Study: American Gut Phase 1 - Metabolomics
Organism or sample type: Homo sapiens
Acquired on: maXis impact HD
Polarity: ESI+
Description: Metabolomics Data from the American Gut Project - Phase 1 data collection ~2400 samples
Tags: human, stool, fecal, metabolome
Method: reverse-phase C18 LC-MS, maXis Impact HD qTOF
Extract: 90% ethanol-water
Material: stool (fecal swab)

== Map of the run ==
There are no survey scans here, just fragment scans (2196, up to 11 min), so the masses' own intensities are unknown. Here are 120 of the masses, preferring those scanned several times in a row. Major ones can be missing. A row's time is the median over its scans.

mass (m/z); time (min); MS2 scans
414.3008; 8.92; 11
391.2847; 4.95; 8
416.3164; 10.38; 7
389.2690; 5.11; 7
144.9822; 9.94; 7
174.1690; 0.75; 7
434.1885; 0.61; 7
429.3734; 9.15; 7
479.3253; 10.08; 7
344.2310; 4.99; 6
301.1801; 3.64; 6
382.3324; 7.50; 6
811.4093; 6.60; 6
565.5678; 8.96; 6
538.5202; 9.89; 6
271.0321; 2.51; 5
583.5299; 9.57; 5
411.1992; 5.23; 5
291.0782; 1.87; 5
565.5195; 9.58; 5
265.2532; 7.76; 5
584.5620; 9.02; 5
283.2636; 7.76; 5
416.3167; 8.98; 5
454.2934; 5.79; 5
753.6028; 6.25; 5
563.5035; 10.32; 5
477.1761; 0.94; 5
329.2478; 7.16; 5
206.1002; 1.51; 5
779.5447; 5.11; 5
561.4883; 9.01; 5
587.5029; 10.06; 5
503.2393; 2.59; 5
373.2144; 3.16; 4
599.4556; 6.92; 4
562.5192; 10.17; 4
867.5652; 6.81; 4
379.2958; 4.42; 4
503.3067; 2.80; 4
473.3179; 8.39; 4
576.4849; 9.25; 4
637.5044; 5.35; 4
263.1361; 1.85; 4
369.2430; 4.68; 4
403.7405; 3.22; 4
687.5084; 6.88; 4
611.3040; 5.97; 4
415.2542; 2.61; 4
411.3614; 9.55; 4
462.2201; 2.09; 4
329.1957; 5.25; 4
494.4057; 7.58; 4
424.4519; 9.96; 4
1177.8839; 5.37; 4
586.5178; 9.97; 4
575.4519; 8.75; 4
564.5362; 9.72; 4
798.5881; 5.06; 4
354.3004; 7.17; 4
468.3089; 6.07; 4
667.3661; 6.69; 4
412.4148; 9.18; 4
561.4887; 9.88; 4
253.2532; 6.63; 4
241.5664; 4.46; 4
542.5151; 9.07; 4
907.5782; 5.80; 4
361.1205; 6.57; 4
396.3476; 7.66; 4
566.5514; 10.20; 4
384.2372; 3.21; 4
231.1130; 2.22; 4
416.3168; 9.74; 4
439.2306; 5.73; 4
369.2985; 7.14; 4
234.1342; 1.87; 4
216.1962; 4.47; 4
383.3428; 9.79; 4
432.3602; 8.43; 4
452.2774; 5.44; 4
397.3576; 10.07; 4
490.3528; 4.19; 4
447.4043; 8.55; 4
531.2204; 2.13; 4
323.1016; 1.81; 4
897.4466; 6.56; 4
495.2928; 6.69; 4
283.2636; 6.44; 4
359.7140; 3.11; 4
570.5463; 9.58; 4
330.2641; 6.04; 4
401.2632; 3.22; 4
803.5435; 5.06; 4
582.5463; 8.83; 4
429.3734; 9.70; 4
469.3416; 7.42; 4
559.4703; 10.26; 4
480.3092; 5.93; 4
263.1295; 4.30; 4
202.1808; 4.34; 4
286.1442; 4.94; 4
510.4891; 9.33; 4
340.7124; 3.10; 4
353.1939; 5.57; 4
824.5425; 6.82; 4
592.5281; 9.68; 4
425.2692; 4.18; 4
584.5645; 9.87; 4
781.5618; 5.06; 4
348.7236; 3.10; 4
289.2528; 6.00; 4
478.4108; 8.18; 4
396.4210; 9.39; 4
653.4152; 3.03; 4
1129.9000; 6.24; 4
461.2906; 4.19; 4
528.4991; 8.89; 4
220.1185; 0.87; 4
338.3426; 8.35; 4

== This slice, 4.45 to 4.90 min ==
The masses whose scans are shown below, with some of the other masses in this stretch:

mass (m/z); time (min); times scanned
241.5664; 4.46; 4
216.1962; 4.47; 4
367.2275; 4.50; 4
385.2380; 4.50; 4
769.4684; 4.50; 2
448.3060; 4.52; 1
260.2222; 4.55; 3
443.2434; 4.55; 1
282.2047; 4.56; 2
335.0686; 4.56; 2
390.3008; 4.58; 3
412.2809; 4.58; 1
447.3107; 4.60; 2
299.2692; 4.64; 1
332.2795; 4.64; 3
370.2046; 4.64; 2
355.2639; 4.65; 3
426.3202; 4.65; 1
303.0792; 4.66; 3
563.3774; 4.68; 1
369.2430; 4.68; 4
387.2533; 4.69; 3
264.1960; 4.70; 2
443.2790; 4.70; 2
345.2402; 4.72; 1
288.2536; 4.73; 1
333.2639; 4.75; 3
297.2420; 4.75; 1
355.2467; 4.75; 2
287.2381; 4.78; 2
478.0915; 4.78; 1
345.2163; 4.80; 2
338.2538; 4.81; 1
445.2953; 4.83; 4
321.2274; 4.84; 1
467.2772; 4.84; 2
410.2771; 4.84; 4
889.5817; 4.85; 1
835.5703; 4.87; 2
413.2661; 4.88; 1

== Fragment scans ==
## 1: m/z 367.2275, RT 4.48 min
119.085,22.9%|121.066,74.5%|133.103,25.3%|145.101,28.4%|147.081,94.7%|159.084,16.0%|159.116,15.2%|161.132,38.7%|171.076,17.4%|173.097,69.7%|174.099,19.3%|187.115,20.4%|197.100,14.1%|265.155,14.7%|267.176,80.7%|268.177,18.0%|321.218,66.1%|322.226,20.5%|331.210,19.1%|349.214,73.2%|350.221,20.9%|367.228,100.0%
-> Ion formula C24H31O3+; adduct and structure open. A better scan would help confirm this.

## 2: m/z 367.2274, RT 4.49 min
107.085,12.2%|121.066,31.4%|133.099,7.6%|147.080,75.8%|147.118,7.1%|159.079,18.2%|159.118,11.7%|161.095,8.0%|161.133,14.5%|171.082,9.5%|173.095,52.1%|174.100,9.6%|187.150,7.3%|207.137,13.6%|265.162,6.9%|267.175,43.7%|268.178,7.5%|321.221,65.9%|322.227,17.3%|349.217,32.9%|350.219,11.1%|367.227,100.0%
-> Ion formula C24H31O3+; adduct and structure open. Likely class: Steroids and steroid derivatives.
Ranked candidates for C24H32O4 [M+H-H2O]+: CC(C=CC(=O)O)C1CCC2C3C(O)CC4=CC(=O)C=CC4(C)C3CCC12C (in silico): 9%; CC(C=CC(=O)O)C1CCC2C3CCC4=CC(=O)C=CC4(C)C3CC(O)C12C: 5%; something else: 86%
Fragment ions: 367.227 precursor; 349.217 C24H29O2+ loss of H2O; 321.221 C23H29O+ loss of CH2O2; 267.175 C19H23O+; 171.082 C12H11O+; 161.133 C12H17+; 147.118 C11H15+; 147.080 C10H11O+; 121.066 C8H9O+; 107.085 C8H11+

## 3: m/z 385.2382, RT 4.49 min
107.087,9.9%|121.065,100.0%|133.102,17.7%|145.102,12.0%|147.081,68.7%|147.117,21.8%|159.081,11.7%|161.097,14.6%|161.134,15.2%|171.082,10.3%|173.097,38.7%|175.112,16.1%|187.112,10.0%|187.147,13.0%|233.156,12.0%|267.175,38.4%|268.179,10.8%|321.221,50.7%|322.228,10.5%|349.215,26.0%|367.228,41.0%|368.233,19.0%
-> Ion formula C24H33O4+; adduct and structure open. Likely class: Steroids and steroid derivatives.
Fragment ions: 367.228 C24H31O3+ loss of H2O; 349.215 C24H29O2+ loss of 2 H2O; 321.221 C23H29O+ loss of CH2O2 + H2O; 267.175 C19H23O+; 187.112 C13H15O+; 175.112 C12H15O+; 173.097 C12H13O+; 161.134 C12H17+; 161.097 C11H13O+; 159.081 C11H11O+; 147.117 C11H15+; 147.081 C10H11O+; 145.102 C11H13+; 133.102 C10H13+; 121.065 C8H9O+; 107.087 C8H11+

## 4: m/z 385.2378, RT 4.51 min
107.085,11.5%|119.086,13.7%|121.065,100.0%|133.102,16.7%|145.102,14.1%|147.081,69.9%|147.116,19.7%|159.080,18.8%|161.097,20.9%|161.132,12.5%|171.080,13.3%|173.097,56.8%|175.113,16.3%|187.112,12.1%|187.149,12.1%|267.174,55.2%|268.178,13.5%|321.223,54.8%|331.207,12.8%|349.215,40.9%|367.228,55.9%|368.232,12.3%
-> Ion formula C24H33O4+; adduct and structure open. Likely class: Steroids and steroid derivatives.
Fragment ions: 367.228 C24H31O3+ loss of H2O; 331.207 C24H27O+ loss of 3 H2O; 321.223 C23H29O+ loss of CH2O2 + H2O; 267.174 C19H23O+; 187.149 C14H19+; 187.112 C13H15O+; 175.113 C12H15O+; 173.097 C12H13O+; 171.080 C12H11O+; 161.132 C12H17+; 161.097 C11H13O+; 159.080 C11H11O+; 147.081 C10H11O+; 145.102 C11H13+; 133.102 C10H13+; 121.065 C8H9O+; 119.086 C9H11+; 107.085 C8H11+

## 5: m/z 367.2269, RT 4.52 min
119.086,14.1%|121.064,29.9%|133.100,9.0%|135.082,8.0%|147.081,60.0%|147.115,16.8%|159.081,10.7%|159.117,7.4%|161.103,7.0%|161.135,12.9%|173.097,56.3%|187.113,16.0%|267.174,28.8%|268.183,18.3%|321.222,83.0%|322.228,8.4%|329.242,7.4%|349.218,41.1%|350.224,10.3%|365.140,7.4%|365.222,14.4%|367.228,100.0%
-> Ion formula C24H31O3+; adduct and structure open.
Fragment ions: 349.218 C24H29O2+ loss of H2O; 321.222 C23H29O+ loss of CH2O2; 268.183 C19H24O+•; 267.174 C19H23O+; 173.097 C12H13O+; 159.117 C12H15+; 159.081 C11H11O+; 147.081 C10H11O+; 135.082 C9H11O+; 121.064 C8H9O+; 119.086 C9H11+

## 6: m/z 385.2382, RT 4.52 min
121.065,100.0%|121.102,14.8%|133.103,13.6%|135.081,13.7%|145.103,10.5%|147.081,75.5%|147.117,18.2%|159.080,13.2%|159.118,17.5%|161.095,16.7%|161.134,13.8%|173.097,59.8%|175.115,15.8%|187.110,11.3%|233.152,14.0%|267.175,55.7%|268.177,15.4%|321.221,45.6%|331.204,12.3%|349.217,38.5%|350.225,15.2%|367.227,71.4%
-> Ion formula C24H33O4+; adduct and structure open. Likely class: Steroids and steroid derivatives.
Fragment ions: 367.227 C24H31O3+ loss of H2O; 350.225 C24H30O2+•; 349.217 C24H29O2+ loss of 2 H2O; 321.221 C23H29O+ loss of CH2O2 + H2O; 267.175 C19H23O+; 173.097 C12H13O+; 161.134 C12H17+; 159.118 C12H15+; 147.117 C11H15+; 147.081 C10H11O+; 135.081 C9H11O+; 121.102 C9H13+; 121.065 C8H9O+

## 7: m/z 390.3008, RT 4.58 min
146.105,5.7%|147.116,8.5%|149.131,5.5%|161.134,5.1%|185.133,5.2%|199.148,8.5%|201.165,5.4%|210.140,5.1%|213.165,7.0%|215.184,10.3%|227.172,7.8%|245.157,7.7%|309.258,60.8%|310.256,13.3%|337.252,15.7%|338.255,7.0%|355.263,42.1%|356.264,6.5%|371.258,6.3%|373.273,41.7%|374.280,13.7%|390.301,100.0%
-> Ion formula C24H40NO3+; adduct and structure open. Likely class: Steroids and steroid derivatives.
Fragment ions: 390.301 precursor; 373.273 C24H37O3+ loss of NH3; 355.263 C24H35O2+ loss of H2O + NH3; 337.252 C24H33O+ loss of 2 H2O + NH3; 309.258 C23H33+; 213.165 C16H21+; 201.165 C15H21+; 185.133 C14H17+; 161.134 C12H17+; 147.116 C11H15+

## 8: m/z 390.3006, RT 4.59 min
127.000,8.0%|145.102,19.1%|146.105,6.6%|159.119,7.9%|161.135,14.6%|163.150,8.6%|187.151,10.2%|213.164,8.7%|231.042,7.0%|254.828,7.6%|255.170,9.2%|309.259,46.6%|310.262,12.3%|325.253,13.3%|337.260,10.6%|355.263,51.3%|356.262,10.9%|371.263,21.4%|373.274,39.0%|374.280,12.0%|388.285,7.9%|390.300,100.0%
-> Ion formula C24H40NO3+; adduct and structure open. Likely class: Steroids and steroid derivatives.
Fragment ions: 390.300 precursor; 373.274 C24H37O3+ loss of NH3; 355.263 C24H35O2+ loss of H2O + NH3; 337.260 C20H35NO3+•; 325.253 C23H33O+; 309.259 C23H33+; 213.164 C16H21+; 145.102 C11H13+

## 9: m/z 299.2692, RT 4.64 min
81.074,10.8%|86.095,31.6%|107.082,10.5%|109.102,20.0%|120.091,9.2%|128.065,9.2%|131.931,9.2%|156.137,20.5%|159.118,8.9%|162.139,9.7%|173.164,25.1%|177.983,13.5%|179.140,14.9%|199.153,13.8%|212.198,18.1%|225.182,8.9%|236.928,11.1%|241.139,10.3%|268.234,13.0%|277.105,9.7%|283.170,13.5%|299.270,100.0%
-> Ion formula C17H35N2O2+; adduct and structure open. A better scan would help confirm this.

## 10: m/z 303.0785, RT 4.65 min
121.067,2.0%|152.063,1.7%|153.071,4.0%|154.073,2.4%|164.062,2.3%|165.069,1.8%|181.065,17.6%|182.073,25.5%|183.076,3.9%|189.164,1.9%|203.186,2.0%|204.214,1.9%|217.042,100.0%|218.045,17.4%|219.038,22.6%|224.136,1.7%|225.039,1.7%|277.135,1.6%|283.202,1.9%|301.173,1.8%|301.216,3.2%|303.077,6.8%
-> Best ion formula, uncertain: C17H16ClO3+.
Fragment ions: 303.077 precursor; 217.042 C13H10ClO+ loss of C4H6O2; 182.073 C13H10O+•; 181.065 C13H9O+

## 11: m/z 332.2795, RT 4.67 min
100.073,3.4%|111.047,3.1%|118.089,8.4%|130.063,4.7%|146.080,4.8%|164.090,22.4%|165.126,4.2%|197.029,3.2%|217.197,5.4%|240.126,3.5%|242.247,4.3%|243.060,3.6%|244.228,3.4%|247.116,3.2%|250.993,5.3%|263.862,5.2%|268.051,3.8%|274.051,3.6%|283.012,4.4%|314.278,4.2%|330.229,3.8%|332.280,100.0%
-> Best ion formula, uncertain: C18H38NO4+. A better scan would help confirm this.

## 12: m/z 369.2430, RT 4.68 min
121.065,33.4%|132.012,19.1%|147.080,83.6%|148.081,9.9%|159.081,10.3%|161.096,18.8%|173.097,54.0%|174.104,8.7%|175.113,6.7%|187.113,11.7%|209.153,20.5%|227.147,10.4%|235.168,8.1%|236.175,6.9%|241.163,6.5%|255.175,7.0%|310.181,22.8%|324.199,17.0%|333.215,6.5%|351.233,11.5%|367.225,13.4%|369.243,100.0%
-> Ion formula C24H33O3+; adduct and structure open. Likely class: Steroids and steroid derivatives.
Fragment ions: 369.243 precursor; 351.233 C24H31O2+ loss of H2O; 255.175 C18H23O+; 187.113 C13H15O+; 174.104 C12H14O+•; 173.097 C12H13O+; 161.096 C11H13O+; 159.081 C11H11O+; 147.080 C10H11O+; 121.065 C8H9O+

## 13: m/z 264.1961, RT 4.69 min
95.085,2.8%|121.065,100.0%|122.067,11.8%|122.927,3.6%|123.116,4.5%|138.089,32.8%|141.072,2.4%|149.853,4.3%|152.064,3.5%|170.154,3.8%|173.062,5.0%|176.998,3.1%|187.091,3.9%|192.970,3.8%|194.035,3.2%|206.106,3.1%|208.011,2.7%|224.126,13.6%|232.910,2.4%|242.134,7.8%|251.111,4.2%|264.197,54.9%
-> Ion formula C16H26NO2+; adduct and structure open. Likely class: Phenols. A better scan would help confirm this.
Fragment ions: 264.197 precursor; 121.065 C8H9O+

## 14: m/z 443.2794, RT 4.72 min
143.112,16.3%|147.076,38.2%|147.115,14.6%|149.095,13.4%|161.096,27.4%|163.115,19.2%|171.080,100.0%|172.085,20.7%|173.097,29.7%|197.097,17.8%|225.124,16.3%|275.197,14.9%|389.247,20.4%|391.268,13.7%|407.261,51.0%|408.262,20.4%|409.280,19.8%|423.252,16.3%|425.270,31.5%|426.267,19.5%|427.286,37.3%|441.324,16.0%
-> Best ion formula, uncertain: C27H39O5+.

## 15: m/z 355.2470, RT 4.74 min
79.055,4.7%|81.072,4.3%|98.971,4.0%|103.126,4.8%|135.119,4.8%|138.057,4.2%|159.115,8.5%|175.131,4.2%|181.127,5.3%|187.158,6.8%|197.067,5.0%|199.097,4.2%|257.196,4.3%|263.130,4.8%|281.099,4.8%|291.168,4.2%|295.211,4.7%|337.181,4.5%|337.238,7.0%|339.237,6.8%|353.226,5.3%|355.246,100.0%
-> Best ion formula, uncertain: C18H36NaO5+. This ion alone may not settle the call.

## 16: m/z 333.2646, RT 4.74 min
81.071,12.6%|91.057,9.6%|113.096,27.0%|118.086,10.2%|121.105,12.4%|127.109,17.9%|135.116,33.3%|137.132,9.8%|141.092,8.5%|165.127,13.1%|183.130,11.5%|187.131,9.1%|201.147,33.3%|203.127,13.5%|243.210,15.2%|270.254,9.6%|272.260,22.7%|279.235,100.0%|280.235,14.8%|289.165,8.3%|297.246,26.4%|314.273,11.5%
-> Ion formula C18H37O5+; adduct and structure open. A better scan would help confirm this.

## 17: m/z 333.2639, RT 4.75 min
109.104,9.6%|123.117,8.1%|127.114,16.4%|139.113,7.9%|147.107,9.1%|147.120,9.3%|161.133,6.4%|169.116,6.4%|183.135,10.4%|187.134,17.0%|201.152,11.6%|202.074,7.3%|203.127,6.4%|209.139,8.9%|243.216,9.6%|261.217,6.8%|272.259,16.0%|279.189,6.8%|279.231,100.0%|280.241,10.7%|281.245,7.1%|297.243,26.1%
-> Ion C18H37O5+, likely [M+H]+ of C18H36O5; structure open. Likely class: Fatty Acyls.
Ranked candidates for C18H36O5 [M+H]+: Isophloionolic acid, O=C(O)CCCCCCCC(O)C(O)CCCCCCCCO: 16%; 9,10,12-trihydroxyoctadecanoic acid, CCCCCCC(O)CC(O)C(O)CCCCCCCC(=O)O: 9%; 9,10,13-trihydroxystearic acid, CCCCCC(O)CCC(O)C(O)CCCCCCCC(=O)O: 8%; something else: 67%
Fragment ions: 297.243 C18H33O3+ loss of 2 H2O; 279.231 C18H31O2+ loss of 3 H2O; 209.139 C9H21O5+; 187.134 C10H19O3+; 161.133 C12H17+; 139.113 C9H15O+; 123.117 C9H15+

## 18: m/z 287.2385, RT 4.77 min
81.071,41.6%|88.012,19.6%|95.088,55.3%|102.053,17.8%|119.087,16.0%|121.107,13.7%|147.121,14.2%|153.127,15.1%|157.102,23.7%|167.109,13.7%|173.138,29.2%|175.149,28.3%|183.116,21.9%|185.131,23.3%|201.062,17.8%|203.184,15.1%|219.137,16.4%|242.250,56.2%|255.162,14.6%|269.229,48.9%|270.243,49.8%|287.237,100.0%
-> Ion formula C20H31O+; adduct and structure open. A better scan would help confirm this. Some main peaks are unassigned, so the spectrum may be mixed.

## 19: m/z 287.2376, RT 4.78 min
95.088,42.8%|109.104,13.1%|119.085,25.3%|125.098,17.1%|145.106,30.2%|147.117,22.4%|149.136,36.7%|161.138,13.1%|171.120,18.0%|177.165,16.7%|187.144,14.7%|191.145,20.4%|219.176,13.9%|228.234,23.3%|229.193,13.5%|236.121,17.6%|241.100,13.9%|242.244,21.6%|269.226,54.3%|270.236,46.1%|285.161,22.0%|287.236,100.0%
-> Losses from the precursor: C5H8 to 219.176. Fragments with one fitting formula: 147.117 C11H15+.

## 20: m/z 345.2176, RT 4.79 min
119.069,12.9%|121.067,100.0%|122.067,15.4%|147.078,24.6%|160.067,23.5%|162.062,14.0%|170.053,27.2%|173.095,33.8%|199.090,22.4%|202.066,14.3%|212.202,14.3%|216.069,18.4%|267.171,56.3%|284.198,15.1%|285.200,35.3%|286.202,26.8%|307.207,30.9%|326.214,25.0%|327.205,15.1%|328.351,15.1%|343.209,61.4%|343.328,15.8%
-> Best ion formula, uncertain: C20H29N2O3+. A better scan would help confirm this.

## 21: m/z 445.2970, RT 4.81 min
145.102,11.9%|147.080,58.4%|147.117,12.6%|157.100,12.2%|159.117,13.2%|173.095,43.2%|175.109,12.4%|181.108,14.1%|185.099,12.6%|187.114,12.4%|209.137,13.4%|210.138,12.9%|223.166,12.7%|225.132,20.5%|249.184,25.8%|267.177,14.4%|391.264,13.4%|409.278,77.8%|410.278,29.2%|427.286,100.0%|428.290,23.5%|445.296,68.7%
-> Ion formula C27H41O5+; adduct and structure open. A better scan would help confirm this.

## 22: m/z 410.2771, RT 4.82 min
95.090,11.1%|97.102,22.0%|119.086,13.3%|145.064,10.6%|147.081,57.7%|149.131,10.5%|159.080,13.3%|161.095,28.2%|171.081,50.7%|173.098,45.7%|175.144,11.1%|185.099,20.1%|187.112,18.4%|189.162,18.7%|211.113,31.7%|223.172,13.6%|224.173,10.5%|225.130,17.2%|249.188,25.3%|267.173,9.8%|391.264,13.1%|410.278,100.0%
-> Fragments with one fitting formula: 119.086 C9H11+.

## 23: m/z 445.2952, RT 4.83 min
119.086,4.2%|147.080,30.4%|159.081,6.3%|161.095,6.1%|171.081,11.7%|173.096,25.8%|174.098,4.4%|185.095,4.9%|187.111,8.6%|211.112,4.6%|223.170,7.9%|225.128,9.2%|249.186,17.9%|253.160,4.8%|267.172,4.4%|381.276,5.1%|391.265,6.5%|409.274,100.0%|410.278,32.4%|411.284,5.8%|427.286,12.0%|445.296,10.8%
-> Ion C27H41O5+, likely [M+H]+ of C27H40O5; structure open. Likely class: Steroids and steroid derivatives.
Fragment ions: 445.296 precursor; 427.286 C27H39O4+ loss of H2O; 409.274 C27H37O3+ loss of 2 H2O; 391.265 C27H35O2+ loss of 3 H2O; 253.160 C18H21O+; 249.186 C16H25O2+; 225.128 C16H17O+; 223.170 C14H23O2+; 211.112 C15H15O+; 187.111 C13H15O+; 173.096 C12H13O+; 171.081 C12H11O+; 159.081 C11H11O+; 147.080 C10H11O+; 119.086 C9H11+

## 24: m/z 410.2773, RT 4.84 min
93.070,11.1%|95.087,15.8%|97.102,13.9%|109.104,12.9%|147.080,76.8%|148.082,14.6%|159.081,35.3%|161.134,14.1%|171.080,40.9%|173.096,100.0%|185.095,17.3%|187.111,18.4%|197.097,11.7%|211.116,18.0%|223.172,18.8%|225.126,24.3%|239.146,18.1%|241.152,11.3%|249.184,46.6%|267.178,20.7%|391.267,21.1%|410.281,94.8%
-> Fragments with one fitting formula: 161.134 C12H17+, 93.070 C7H9+.

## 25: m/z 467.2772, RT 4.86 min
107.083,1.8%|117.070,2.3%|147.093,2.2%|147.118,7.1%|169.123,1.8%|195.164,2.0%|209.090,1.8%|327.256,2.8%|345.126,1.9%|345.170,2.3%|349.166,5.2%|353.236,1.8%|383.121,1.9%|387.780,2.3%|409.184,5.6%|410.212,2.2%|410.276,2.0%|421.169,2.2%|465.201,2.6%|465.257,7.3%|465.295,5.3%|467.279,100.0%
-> Elutes with scan 23, and together they fit one molecule, C27H40O5, as [M+H]+ there and [M+Na]+ here. The ion is then C27H40NaO5+.

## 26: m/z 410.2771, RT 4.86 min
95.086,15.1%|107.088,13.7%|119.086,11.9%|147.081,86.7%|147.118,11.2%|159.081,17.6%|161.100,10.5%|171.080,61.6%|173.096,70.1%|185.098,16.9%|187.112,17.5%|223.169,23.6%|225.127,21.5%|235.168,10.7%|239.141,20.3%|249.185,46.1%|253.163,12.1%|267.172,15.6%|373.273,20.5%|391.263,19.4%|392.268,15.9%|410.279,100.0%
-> Losses from the precursor: H2O to 392.268. Fragments with one fitting formula: 147.118 C11H15+, 119.086 C9H11+, 95.086 C7H11+.

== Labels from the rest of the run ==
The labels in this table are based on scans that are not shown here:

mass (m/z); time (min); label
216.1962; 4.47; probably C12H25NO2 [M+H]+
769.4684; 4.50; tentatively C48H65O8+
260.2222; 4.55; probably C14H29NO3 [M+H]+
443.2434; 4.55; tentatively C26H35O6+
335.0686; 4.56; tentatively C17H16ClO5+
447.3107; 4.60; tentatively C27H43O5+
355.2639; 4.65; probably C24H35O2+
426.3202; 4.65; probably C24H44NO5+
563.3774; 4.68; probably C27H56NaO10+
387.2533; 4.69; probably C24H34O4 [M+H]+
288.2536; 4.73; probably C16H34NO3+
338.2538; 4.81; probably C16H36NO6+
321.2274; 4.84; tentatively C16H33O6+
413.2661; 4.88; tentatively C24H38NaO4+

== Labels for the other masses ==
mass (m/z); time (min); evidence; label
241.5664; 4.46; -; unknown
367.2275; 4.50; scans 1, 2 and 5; probably C24H31O3+
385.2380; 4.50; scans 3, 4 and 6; C24H33O4+
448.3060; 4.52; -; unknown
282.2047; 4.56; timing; probably [M+Na]+ of the molecule that gives 260.2222 (C14H29NO3)
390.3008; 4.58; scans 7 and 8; C24H40NO3+
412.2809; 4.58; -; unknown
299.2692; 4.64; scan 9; probably C17H35N2O2+
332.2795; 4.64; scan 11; tentatively C18H38NO4+
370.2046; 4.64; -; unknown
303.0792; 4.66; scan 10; tentatively C17H16ClO3+
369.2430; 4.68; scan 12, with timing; probably [M+H-H2O]+ of the molecule that gives 387.2533 (C24H34O4)
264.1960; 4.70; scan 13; probably C16H26NO2+
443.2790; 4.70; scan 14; tentatively C27H39O5+
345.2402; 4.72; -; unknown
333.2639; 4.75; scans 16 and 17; probably C18H36O5 [M+H]+
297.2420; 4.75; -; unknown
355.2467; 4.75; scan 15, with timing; probably [M+Na]+ of the molecule that gives 333.2639 (C18H36O5)
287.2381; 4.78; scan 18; probably C20H31O+ (the spectrum may be mixed)
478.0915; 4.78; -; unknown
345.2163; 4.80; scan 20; tentatively C20H29N2O3+
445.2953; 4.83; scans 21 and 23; probably C27H40O5 [M+H]+
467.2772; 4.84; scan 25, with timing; probably [M+Na]+ of the molecule that gives 445.2953 (C27H40O5)
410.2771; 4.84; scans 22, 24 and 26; unknown
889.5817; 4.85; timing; probably [2M+H]+ of the molecule that gives 445.2953 (C27H40O5)
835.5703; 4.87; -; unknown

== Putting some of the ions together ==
- At 4.55 min, 2 masses probably come from one molecule, C14H29NO3: 260.2222 [M+H]+ and 282.2047 [M+Na]+.
- At 4.69 min, 2 masses probably come from one molecule, C24H34O4: 387.2533 [M+H]+ and 369.2430 [M+H-H2O]+.
- At 4.75 min, 2 masses probably come from one molecule, C18H36O5: 333.2639 [M+H]+ and 355.2467 [M+Na]+.
- At 4.83 min, 3 masses probably come from one molecule, C27H40O5: 445.2953 [M+H]+, 467.2772 [M+Na]+ and 889.5817 [2M+H]+.